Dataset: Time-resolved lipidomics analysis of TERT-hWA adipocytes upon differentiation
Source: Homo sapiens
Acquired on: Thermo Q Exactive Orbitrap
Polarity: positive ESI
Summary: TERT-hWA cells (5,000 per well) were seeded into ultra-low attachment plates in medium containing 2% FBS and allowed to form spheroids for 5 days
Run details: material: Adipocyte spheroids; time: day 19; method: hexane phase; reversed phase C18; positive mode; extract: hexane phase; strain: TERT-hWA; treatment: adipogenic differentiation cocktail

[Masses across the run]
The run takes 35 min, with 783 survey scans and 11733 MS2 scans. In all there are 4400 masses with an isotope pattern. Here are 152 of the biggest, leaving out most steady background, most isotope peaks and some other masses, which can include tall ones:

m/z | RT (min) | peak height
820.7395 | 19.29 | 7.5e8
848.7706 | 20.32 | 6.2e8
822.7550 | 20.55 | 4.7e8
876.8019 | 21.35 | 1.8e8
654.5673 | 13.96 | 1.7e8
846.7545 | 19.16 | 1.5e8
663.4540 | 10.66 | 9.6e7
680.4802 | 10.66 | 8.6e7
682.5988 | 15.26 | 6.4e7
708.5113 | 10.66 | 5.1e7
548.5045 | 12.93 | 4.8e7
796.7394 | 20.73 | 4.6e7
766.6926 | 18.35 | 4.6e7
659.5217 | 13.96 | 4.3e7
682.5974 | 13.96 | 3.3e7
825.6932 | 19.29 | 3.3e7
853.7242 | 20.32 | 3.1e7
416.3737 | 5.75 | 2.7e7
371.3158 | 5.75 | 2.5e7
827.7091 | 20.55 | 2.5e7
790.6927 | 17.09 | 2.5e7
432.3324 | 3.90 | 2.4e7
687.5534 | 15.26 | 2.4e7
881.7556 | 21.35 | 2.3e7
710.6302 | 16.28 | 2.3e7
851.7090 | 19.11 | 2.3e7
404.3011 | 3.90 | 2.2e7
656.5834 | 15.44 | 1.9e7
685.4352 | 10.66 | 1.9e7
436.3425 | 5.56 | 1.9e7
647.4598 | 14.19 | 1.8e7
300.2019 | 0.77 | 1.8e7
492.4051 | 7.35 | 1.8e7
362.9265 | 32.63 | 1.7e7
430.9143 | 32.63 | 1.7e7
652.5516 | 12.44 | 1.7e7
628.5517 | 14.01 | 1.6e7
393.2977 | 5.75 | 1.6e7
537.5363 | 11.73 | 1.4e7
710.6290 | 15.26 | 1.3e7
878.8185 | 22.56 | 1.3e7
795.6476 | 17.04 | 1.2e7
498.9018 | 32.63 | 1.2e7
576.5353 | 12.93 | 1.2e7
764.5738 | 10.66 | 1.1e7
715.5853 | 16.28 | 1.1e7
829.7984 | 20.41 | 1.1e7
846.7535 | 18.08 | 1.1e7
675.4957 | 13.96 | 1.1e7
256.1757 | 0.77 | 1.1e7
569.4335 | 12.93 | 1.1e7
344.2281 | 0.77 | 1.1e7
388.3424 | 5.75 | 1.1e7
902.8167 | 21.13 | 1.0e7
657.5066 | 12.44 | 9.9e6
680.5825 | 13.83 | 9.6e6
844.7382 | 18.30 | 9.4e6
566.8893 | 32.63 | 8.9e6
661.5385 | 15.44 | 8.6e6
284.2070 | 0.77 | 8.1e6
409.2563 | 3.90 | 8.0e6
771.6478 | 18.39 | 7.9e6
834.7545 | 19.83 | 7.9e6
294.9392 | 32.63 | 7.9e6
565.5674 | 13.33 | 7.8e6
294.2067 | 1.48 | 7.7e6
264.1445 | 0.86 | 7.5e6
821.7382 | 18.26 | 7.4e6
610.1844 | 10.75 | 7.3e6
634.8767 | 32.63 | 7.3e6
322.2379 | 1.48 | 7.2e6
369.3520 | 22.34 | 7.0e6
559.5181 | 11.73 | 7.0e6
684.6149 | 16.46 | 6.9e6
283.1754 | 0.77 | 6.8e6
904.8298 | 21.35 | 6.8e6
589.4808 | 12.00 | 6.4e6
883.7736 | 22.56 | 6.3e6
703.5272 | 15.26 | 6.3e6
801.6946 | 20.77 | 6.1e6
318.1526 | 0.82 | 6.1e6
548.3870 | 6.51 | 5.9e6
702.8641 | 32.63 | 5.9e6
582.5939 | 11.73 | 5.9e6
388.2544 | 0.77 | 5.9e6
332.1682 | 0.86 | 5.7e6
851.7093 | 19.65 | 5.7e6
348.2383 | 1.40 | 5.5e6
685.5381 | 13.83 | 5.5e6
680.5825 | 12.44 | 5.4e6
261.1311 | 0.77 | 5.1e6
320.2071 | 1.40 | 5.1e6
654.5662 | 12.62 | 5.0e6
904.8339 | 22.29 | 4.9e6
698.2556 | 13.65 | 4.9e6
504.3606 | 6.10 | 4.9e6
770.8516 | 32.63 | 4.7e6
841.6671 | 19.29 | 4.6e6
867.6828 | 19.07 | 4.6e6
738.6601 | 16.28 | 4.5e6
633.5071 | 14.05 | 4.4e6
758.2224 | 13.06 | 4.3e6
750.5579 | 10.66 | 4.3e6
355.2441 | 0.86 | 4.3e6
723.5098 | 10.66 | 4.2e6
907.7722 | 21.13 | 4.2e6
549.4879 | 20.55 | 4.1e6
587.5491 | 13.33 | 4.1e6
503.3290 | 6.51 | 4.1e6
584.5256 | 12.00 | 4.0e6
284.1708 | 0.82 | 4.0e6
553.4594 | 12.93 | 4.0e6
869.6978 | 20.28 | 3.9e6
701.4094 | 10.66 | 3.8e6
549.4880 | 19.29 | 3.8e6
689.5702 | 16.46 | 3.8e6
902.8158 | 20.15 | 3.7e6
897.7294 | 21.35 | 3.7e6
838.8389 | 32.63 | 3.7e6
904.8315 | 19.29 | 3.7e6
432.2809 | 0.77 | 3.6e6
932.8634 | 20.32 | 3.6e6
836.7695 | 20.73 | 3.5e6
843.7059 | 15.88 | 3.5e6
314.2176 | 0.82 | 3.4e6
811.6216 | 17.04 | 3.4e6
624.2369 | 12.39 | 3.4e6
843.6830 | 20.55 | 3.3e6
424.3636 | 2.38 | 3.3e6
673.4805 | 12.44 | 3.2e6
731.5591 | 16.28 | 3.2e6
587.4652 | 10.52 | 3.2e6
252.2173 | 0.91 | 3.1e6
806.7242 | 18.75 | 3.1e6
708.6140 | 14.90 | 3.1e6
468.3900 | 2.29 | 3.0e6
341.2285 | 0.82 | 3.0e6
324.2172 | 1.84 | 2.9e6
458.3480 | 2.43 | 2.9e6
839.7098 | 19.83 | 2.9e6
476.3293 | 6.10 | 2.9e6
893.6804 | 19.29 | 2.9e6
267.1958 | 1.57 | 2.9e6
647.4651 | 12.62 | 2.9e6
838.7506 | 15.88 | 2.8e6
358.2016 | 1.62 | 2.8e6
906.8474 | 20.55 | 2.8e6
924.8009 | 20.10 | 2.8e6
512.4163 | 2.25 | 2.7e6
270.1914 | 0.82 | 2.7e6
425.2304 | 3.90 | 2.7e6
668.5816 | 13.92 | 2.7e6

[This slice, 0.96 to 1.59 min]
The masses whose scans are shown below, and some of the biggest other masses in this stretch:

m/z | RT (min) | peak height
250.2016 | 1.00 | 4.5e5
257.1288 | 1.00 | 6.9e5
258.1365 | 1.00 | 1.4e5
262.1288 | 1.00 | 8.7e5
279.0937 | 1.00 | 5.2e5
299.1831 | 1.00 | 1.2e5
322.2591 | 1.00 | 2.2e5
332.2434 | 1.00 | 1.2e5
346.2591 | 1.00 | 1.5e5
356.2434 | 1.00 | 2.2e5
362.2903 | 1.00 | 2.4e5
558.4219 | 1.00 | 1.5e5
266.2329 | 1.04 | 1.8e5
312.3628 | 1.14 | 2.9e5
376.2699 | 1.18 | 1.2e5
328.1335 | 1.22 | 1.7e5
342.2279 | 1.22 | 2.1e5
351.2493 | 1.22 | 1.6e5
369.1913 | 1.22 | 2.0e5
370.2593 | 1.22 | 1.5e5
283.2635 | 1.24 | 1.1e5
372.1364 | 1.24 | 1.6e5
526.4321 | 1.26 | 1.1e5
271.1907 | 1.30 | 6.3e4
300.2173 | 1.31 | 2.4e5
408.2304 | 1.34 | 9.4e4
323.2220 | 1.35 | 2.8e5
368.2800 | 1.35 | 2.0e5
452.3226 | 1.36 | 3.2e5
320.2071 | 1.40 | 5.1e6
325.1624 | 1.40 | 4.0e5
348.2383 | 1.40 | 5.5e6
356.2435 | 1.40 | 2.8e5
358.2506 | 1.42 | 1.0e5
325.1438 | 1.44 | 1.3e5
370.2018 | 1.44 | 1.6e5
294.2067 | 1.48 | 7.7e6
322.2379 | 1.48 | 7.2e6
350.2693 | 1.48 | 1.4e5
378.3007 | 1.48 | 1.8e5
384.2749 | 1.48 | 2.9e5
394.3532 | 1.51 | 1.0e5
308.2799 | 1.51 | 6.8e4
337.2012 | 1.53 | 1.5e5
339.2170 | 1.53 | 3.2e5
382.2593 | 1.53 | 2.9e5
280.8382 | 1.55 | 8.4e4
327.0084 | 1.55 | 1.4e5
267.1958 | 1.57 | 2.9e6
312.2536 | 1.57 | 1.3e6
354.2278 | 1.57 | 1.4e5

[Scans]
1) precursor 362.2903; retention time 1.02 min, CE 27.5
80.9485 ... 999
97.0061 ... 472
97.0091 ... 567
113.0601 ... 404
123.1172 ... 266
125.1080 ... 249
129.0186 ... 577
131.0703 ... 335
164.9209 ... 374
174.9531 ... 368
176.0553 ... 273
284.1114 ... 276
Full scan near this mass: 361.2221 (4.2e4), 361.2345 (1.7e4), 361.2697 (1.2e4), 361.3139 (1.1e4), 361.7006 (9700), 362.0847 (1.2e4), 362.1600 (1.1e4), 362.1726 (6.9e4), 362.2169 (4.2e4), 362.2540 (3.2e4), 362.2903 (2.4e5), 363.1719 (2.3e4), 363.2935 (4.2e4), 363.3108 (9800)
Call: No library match. No confident formula. Fragments with one fitting formula: 125.1080 C7H13N2+, 123.1172 C9H15+, 113.0601 C6H9O2+.

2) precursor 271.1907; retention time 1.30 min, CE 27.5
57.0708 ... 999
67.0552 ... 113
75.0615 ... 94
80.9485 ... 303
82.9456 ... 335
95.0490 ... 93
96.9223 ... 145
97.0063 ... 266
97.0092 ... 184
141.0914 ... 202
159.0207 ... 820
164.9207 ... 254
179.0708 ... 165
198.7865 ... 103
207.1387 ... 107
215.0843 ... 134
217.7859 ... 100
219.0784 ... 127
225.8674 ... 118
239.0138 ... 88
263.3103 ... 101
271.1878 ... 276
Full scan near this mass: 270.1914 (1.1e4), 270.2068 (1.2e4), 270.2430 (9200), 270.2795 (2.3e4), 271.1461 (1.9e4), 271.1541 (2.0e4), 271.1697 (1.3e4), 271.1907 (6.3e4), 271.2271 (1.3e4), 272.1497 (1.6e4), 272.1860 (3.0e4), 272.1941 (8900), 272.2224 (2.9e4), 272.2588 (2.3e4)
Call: Best ion formula, uncertain: C15H27O4+. This spectrum alone may not be enough to confirm it. The spectrum may be mixed.

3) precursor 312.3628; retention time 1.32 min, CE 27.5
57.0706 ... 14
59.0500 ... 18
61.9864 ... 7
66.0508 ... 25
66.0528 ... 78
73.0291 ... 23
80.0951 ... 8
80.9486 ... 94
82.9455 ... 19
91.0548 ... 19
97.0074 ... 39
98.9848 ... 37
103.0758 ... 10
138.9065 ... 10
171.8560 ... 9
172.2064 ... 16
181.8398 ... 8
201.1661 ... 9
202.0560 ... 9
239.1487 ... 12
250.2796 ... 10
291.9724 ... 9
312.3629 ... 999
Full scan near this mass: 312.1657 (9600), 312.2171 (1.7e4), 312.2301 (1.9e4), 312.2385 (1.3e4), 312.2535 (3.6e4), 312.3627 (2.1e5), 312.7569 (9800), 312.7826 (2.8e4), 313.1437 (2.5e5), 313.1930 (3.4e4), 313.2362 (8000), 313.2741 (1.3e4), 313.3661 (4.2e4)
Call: Best ion formula, uncertain: C21H46N+. This spectrum alone may not be enough to confirm it.

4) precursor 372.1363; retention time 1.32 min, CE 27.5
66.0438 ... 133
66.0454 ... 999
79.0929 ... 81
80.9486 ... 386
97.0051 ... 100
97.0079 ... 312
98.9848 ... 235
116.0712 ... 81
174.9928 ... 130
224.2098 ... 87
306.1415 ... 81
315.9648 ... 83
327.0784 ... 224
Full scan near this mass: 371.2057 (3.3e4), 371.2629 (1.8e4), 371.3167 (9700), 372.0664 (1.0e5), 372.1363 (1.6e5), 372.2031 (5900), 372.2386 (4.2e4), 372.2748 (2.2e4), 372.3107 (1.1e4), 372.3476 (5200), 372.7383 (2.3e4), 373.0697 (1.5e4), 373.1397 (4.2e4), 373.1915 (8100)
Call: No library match. No confident formula. Fragments with one fitting formula: 116.0712 C5H10NO2+. The spectrum may be mixed.

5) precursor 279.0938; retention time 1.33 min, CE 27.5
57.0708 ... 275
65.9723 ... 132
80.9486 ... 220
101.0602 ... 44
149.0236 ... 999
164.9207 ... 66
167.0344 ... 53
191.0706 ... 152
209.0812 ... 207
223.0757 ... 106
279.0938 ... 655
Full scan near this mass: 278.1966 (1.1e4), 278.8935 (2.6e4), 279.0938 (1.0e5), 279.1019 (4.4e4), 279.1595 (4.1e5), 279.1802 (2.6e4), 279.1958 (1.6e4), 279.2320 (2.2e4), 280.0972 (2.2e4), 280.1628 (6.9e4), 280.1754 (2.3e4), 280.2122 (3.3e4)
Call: Best ion formula, uncertain: C18H16OP+. Some main peaks are unassigned, so the spectrum may be mixed. The spectrum may be mixed.

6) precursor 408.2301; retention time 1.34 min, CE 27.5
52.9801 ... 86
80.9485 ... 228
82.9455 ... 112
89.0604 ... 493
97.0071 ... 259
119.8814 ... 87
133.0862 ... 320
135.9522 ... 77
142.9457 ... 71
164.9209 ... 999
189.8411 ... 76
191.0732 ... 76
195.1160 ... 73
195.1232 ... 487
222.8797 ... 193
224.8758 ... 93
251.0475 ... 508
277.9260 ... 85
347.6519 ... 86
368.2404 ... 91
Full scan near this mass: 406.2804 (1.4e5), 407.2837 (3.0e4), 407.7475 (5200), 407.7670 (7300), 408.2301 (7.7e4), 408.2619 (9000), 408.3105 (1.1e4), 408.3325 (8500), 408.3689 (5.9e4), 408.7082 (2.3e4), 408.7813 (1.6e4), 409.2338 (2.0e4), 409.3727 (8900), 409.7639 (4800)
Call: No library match. No confident formula. Fragments with one fitting formula: 133.0862 C6H13O3+, 89.0604 C4H9O2+. The spectrum may be mixed.

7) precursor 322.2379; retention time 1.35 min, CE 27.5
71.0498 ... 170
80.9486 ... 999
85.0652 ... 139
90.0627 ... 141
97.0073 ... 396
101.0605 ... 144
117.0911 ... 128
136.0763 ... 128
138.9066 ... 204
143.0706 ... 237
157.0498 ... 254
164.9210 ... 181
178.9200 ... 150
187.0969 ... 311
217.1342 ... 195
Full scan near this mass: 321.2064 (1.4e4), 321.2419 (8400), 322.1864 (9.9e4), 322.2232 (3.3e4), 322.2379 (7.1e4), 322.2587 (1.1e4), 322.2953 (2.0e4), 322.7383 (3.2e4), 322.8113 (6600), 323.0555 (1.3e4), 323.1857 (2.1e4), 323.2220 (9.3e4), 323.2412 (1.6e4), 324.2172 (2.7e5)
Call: Best ion formula, uncertain: C19H32NO3+. Some main peaks are unassigned, so the spectrum may be mixed. The spectrum may be mixed.

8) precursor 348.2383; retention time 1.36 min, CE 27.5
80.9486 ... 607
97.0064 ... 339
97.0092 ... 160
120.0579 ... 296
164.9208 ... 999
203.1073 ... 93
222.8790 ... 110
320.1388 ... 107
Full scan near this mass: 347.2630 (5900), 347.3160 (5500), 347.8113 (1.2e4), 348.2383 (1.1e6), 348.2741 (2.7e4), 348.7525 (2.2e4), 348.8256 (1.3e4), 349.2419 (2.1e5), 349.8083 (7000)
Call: Best ion formula, uncertain: C17H34NO6+. This spectrum alone may not be enough to confirm it. Some main peaks are unassigned, so the spectrum may be mixed.

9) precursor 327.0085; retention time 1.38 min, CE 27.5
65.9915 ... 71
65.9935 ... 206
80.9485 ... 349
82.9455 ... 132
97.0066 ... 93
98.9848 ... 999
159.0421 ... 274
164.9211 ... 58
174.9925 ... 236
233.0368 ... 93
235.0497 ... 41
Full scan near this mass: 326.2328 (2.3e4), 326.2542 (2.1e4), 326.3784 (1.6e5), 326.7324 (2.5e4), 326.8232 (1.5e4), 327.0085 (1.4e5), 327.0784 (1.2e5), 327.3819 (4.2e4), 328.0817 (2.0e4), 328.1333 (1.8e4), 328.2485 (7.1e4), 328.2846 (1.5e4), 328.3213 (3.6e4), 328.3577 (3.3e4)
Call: Best ion formula, uncertain: C9H19Cl3O4P+. The spectrum may be mixed.

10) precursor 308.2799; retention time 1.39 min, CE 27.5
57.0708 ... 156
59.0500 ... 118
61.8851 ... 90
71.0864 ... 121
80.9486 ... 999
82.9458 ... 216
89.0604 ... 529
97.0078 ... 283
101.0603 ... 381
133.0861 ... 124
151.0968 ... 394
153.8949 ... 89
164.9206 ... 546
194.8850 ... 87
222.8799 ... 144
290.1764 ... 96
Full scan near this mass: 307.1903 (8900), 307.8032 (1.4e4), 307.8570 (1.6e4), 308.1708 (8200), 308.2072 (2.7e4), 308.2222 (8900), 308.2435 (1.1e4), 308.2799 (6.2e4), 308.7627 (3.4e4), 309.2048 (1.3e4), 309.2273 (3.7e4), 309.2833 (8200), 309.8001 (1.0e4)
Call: Likely formula C16H34O4 ([M+NH4]+, ion C16H38NO4+). Some main peaks are unassigned, so the spectrum may be mixed. The spectrum may be mixed.

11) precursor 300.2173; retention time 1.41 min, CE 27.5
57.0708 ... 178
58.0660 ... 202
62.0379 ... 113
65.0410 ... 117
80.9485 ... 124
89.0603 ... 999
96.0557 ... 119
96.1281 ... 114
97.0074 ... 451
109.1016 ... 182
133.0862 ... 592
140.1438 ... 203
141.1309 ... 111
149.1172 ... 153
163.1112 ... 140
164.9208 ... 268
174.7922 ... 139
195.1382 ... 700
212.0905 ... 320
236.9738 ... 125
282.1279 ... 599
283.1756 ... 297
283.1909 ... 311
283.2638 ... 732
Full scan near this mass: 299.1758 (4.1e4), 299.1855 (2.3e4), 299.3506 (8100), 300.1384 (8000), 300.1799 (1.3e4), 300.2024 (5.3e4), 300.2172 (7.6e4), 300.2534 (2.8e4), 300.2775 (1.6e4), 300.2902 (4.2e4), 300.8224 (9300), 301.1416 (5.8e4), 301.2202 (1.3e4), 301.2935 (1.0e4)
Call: Composition C16H30NO4+; not identified further. The spectrum may be mixed.

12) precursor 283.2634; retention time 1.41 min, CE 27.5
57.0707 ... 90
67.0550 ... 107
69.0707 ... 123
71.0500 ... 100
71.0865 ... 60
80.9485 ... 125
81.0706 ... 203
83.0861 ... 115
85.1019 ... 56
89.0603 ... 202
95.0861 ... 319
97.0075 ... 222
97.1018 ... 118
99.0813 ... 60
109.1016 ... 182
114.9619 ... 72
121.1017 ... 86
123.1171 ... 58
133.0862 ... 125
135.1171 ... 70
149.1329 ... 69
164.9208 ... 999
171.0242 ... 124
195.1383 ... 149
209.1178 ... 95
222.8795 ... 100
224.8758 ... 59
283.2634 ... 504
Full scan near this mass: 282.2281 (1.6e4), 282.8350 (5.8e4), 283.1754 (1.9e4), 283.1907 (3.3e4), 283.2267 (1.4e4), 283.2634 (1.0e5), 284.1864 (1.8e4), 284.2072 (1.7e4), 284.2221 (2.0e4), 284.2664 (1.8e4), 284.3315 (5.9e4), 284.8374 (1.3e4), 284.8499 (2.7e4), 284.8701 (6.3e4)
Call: Likely formula C18H34O2 ([M+H]+, ion C18H35O2+). The spectrum may be mixed.

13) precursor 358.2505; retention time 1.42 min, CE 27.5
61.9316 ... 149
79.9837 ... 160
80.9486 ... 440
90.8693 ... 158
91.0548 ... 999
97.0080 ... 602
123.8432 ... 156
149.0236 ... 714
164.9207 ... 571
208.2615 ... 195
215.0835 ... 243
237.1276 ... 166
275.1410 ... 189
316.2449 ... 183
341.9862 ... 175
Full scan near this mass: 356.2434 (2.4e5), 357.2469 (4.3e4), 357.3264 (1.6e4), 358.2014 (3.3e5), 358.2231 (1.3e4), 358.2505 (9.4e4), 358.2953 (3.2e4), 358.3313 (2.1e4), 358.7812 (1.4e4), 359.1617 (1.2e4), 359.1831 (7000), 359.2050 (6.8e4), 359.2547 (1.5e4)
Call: Best ion formula, uncertain: C19H34NO5+. The selected precursor is its M+2 isotope peak. The spectrum may be mixed.

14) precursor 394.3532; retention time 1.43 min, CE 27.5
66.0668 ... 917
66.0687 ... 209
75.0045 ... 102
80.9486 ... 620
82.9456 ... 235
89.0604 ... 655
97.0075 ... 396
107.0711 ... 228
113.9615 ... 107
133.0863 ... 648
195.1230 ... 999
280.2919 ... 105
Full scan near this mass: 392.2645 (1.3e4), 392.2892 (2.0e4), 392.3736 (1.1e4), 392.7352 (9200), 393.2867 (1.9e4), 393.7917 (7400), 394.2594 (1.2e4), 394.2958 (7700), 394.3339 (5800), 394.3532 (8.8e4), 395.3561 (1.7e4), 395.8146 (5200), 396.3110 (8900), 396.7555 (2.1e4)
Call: Likely formula C21H44O5 ([M+NH4]+, ion C21H48NO5+).

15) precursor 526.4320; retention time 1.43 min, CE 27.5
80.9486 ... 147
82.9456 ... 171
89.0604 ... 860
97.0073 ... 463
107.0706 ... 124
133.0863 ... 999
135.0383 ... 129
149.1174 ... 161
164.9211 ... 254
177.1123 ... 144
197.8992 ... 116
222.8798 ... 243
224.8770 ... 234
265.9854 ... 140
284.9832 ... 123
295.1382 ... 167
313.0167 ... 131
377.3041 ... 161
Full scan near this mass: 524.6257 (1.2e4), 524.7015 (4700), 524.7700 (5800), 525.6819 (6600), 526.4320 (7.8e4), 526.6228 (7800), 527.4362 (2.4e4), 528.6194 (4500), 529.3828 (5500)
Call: Composition C27H60NO8+; not identified further. This scan alone may not settle the call. Some main peaks are unassigned, so the spectrum may be mixed.

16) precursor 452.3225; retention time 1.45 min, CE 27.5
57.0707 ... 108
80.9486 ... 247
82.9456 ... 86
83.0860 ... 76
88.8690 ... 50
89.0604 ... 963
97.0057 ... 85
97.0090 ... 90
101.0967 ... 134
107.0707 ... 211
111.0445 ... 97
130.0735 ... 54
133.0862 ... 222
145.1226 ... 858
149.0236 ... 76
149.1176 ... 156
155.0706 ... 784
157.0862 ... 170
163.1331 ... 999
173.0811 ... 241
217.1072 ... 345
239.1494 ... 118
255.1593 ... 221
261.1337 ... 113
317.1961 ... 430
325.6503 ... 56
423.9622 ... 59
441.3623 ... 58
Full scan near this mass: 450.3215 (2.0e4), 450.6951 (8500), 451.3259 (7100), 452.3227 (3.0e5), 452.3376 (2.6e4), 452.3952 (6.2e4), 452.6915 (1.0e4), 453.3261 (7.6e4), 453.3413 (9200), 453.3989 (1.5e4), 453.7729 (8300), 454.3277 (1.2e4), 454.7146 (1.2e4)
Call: [M+NH4]+ of C22H42O8, probably Bis[2-(2-butoxyethoxy)ethyl] hexandioate, CCCCOCCOCCOC(=O)CCCCC(=O)OCCOCCOCCCC.
Structure candidates for C22H42O8 [M+NH4]+, most likely first:
  Bis[2-(2-butoxyethoxy)ethyl] hexandioate, CCCCOCCOCCOC(=O)CCCCC(=O)OCCOCCOCCCC, p=0.71
  none of these, p=0.29
Peak formulas, by exact mass:
  m/z 57.0707 C4H9+ (piece *CCCC)
  m/z 83.0860 C6H11+
  m/z 89.0604 C4H9O2+
  m/z 101.0967 C6H13O+ (piece *CCOCCCC)
  m/z 107.0707 C4H11O3+
  m/z 111.0445 C6H7O2+
  m/z 133.0862 C6H13O3+
  m/z 145.1226 C8H17O2+ (piece *CCOCCOCCCC)
  m/z 149.0236 C8H5O3+
  m/z 149.1176 C7H17O3+
  m/z 155.0706 C8H11O3+
  m/z 157.0862 C8H13O3+
  m/z 163.1331 C8H19O3+ (piece *OCCOCCOCCCC)
  m/z 173.0811 C8H13O4+
  m/z 217.1072 C10H17O5+
  m/z 239.1494 C10H23O6+

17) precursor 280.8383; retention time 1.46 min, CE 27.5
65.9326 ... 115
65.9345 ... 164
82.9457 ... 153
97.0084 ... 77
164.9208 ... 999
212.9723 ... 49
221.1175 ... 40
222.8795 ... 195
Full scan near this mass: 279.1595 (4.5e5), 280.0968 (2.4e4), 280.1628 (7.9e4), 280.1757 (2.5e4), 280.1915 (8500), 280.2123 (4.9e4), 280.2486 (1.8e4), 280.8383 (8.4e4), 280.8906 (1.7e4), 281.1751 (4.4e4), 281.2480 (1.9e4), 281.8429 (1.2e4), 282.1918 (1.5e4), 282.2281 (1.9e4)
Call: Reads as inorganic or metal-containing ion. The spectrum may be mixed.

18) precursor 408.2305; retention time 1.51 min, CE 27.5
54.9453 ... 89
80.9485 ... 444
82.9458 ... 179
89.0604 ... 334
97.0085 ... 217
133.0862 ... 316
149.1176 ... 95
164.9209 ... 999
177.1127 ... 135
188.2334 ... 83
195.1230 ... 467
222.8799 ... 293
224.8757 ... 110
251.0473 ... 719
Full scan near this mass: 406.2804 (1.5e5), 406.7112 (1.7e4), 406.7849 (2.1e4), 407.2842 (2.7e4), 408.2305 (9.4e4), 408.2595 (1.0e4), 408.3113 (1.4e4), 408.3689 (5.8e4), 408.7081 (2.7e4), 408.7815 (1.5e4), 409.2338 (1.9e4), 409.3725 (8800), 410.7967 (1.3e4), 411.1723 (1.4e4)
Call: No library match. No confident formula. Fragments with one fitting formula: 149.1176 C7H17O3+, 133.0862 C6H13O3+, 89.0604 C4H9O2+. The spectrum may be mixed.

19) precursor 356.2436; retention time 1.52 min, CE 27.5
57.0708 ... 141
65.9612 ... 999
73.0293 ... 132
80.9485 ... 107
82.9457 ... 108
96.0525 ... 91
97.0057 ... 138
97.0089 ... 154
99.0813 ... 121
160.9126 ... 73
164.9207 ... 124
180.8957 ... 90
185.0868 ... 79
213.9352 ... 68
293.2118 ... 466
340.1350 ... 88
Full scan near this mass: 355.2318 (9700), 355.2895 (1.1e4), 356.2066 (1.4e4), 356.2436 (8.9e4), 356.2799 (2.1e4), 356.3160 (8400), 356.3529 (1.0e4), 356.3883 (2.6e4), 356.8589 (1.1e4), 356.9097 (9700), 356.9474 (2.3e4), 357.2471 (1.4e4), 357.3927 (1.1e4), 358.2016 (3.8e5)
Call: Best ion formula, uncertain: C19H34NO5+. Some main peaks are unassigned, so the spectrum may be mixed.

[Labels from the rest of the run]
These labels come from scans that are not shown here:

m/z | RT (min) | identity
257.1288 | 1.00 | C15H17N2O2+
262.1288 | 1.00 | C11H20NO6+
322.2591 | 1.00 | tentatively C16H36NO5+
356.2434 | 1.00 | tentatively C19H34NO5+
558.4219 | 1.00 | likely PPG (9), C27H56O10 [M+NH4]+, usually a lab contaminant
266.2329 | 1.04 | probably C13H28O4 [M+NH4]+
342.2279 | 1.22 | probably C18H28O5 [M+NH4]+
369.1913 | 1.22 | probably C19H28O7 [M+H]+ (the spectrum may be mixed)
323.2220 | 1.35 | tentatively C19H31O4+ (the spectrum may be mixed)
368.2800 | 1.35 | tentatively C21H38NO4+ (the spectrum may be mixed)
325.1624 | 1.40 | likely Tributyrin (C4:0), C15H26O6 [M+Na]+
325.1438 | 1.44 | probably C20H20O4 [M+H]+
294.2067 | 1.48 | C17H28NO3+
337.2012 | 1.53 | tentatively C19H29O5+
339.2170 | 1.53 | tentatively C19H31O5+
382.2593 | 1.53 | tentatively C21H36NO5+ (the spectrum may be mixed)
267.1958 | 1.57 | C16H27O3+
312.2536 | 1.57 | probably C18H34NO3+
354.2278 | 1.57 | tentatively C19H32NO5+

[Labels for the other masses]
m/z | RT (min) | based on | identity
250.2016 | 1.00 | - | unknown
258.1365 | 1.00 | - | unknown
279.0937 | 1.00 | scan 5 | tentatively C18H16OP+ (the spectrum may be mixed)
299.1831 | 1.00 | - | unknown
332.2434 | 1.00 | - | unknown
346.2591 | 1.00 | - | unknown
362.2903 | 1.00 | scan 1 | unknown
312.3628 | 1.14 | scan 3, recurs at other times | tentatively C21H46N+ (perhaps background, or a peak's tail)
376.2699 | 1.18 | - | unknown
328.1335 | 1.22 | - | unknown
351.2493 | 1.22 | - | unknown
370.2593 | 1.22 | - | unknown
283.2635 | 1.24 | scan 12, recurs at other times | probably C18H34O2 [M+H]+ (the spectrum may be mixed) (perhaps background, or a peak's tail)
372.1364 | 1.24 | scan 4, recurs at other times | unknown (perhaps background, or a peak's tail)
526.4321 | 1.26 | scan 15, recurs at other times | probably C27H60NO8+ (the spectrum may be mixed) (perhaps background, or a peak's tail)
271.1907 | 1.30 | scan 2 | tentatively C15H27O4+ (the spectrum may be mixed)
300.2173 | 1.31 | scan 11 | probably C16H30NO4+ (the spectrum may be mixed)
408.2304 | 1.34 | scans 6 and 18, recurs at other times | unknown (perhaps background, or a peak's tail)
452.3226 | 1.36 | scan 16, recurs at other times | likely Bis[2-(2-butoxyethoxy)ethyl] hexandioate, C22H42O8 [M+NH4]+, usually a lab contaminant (perhaps background, or a peak's tail)
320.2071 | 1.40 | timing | probably [M+NH4]+ of the molecule that gives 325.1624 (likely Tributyrin (C4:0))
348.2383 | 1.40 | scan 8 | tentatively C17H34NO6+ (the spectrum may be mixed)
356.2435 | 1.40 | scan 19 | tentatively C19H34NO5+ (the spectrum may be mixed)
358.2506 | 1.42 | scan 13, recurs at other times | perhaps an isotope peak of C19H34NO5+ (perhaps background, or a peak's tail)
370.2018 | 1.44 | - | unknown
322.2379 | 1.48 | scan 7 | tentatively C19H32NO3+ (the spectrum may be mixed)
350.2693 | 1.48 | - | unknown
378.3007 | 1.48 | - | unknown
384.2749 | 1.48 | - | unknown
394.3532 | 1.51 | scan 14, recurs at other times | probably C21H44O5 [M+NH4]+ (perhaps background, or a peak's tail)
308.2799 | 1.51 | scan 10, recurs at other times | probably C16H34O4 [M+NH4]+ (the spectrum may be mixed) (perhaps background, or a peak's tail)
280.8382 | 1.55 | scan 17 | probably an inorganic or metal-containing ion
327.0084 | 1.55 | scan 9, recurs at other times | tentatively C9H19Cl3O4P+ (the spectrum may be mixed) (perhaps background, or a peak's tail)

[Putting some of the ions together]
- At 1.40 min, 2 masses probably come from one molecule, likely Tributyrin (C4:0) (C15H26O6): 325.1624 [M+Na]+ and 320.2071 [M+NH4]+.